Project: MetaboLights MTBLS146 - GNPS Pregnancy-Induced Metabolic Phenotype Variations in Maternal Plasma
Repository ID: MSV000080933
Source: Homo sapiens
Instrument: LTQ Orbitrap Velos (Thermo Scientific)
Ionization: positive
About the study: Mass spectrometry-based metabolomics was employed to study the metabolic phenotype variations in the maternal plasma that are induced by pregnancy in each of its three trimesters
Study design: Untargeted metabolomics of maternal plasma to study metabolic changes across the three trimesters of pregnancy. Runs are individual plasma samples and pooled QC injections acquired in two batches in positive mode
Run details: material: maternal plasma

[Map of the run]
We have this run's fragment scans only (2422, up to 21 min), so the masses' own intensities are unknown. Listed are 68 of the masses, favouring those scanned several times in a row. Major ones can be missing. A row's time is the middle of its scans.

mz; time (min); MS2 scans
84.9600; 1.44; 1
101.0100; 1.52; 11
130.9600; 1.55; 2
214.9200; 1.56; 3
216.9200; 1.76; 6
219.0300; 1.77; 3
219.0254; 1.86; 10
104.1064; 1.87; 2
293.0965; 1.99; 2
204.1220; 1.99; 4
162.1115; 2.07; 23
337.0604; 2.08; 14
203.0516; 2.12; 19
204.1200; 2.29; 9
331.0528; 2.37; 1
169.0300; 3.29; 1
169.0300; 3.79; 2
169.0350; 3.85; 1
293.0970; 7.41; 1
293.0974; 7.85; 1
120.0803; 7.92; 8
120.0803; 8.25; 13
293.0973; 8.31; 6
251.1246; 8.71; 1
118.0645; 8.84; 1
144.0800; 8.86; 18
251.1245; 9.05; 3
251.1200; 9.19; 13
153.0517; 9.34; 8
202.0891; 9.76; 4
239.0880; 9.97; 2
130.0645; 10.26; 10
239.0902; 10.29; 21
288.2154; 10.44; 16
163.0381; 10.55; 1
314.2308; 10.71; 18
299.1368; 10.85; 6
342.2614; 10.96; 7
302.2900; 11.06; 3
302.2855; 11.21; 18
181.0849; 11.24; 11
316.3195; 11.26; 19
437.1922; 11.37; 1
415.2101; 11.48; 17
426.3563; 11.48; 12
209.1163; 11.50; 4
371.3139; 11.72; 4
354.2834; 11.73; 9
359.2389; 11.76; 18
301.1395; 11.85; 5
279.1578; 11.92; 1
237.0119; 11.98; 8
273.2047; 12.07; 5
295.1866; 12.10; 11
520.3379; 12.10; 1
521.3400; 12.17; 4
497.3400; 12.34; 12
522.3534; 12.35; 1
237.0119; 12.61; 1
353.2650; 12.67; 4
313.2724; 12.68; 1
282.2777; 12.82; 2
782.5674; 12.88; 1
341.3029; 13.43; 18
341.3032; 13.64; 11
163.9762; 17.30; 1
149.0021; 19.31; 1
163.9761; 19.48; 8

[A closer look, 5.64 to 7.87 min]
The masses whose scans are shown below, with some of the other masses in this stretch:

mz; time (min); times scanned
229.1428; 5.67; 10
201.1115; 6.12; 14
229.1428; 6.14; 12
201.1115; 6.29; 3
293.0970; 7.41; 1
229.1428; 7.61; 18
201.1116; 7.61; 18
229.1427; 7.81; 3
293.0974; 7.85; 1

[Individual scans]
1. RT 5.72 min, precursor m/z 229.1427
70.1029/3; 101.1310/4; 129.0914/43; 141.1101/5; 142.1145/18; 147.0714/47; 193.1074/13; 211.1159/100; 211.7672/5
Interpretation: Ion formula probably C12H21O4+. This scan alone may not settle the call. Some main peaks are unassigned, so the spectrum may be mixed.

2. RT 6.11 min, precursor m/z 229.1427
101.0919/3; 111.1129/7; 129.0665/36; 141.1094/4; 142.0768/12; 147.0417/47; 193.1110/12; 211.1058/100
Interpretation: Ion formula probably C12H21O4+. This scan alone may not settle the call. Some main peaks are unassigned, so the spectrum may be mixed.

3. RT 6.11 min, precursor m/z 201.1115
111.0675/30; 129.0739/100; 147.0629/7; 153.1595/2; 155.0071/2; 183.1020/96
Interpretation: Ion formula probably C10H17O4+. This scan alone may not settle the call. Some main peaks are unassigned, so the spectrum may be mixed.

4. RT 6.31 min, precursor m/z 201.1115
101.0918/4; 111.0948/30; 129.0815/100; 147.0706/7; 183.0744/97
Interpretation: Ion formula probably C10H17O4+. This scan alone may not settle the call. Some main peaks are unassigned, so the spectrum may be mixed.

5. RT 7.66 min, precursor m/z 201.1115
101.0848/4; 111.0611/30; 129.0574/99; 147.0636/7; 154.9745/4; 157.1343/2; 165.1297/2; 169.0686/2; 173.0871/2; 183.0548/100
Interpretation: Ion formula probably C10H17O4+. This scan alone may not settle the call. Some main peaks are unassigned, so the spectrum may be mixed.

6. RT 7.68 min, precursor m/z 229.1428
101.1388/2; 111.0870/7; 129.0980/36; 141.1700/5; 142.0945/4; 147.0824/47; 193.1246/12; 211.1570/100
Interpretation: Ion formula probably C12H21O4+. This scan alone may not settle the call. Some main peaks are unassigned, so the spectrum may be mixed.

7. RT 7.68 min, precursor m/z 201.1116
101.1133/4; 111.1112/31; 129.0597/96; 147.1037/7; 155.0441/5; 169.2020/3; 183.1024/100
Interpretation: Ion formula probably C10H17O4+. Some main peaks are unassigned, so the spectrum may be mixed.

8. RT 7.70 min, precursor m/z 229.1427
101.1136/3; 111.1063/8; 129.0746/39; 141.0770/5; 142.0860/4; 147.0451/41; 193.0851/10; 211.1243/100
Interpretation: Ion formula C12H21O4+; adduct and structure open. This scan alone may not settle the call. Some main peaks are unassigned, so the spectrum may be mixed.

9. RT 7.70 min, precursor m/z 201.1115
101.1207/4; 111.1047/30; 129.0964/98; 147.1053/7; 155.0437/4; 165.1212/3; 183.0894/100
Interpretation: Ion formula probably C10H17O4+. This scan alone may not settle the call. Some main peaks are unassigned, so the spectrum may be mixed.

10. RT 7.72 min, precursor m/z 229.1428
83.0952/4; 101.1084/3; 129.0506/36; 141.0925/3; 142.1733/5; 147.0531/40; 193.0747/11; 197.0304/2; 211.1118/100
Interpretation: Ion formula C12H21O4+; adduct and structure open. This scan alone may not settle the call. Some main peaks are unassigned, so the spectrum may be mixed.

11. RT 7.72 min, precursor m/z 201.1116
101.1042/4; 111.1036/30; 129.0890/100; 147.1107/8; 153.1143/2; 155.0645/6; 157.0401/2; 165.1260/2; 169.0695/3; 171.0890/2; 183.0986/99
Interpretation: Ion formula probably C10H17O4+. This scan alone may not settle the call. Some main peaks are unassigned, so the spectrum may be mixed.

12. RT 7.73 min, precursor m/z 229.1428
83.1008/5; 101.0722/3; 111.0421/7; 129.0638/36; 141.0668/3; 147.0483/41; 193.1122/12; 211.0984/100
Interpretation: Ion formula probably C12H21O4+. This scan alone may not settle the call. Some main peaks are unassigned, so the spectrum may be mixed.

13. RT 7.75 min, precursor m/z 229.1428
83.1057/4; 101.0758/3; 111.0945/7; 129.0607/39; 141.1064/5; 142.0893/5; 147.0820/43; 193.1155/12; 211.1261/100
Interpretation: Ion formula probably C12H21O4+. Some main peaks are unassigned, so the spectrum may be mixed.

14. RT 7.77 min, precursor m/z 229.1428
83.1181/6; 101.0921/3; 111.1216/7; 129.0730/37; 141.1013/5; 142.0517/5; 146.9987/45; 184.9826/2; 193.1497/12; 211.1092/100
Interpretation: Ion formula C12H21O4+; adduct and structure open. This scan alone may not settle the call. Some main peaks are unassigned, so the spectrum may be mixed.

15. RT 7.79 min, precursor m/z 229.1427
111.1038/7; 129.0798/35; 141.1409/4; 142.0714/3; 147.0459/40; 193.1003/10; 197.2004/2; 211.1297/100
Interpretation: Ion formula probably C12H21O4+. This scan alone may not settle the call.

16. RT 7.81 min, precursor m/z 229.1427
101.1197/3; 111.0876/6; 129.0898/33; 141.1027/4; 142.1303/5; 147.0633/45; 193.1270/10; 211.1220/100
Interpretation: Ion formula probably C12H21O4+. This scan alone may not settle the call. Some main peaks are unassigned, so the spectrum may be mixed.

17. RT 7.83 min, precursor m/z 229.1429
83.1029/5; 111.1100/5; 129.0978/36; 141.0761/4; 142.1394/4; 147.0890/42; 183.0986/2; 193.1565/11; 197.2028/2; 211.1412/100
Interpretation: Ion formula probably C12H21O4+. This scan alone may not settle the call. Some main peaks are unassigned, so the spectrum may be mixed.

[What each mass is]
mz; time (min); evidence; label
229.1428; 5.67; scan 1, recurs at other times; tentatively C12H21O4+ (the spectrum may be mixed) (perhaps background, or a peak's tail)
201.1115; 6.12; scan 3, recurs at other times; tentatively C10H17O4+ (the spectrum may be mixed) (perhaps background, or a peak's tail)
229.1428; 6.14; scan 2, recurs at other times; tentatively C12H21O4+ (the spectrum may be mixed) (perhaps background, or a peak's tail)
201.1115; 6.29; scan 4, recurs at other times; tentatively C10H17O4+ (the spectrum may be mixed) (perhaps background, or a peak's tail)
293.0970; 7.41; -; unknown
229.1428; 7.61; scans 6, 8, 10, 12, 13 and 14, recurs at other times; tentatively C12H21O4+ (the spectrum may be mixed) (perhaps background, or a peak's tail)
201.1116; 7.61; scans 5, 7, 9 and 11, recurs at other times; tentatively C10H17O4+ (the spectrum may be mixed) (perhaps background, or a peak's tail)
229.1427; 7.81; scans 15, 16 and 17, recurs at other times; tentatively C12H21O4+ (perhaps background, or a peak's tail)
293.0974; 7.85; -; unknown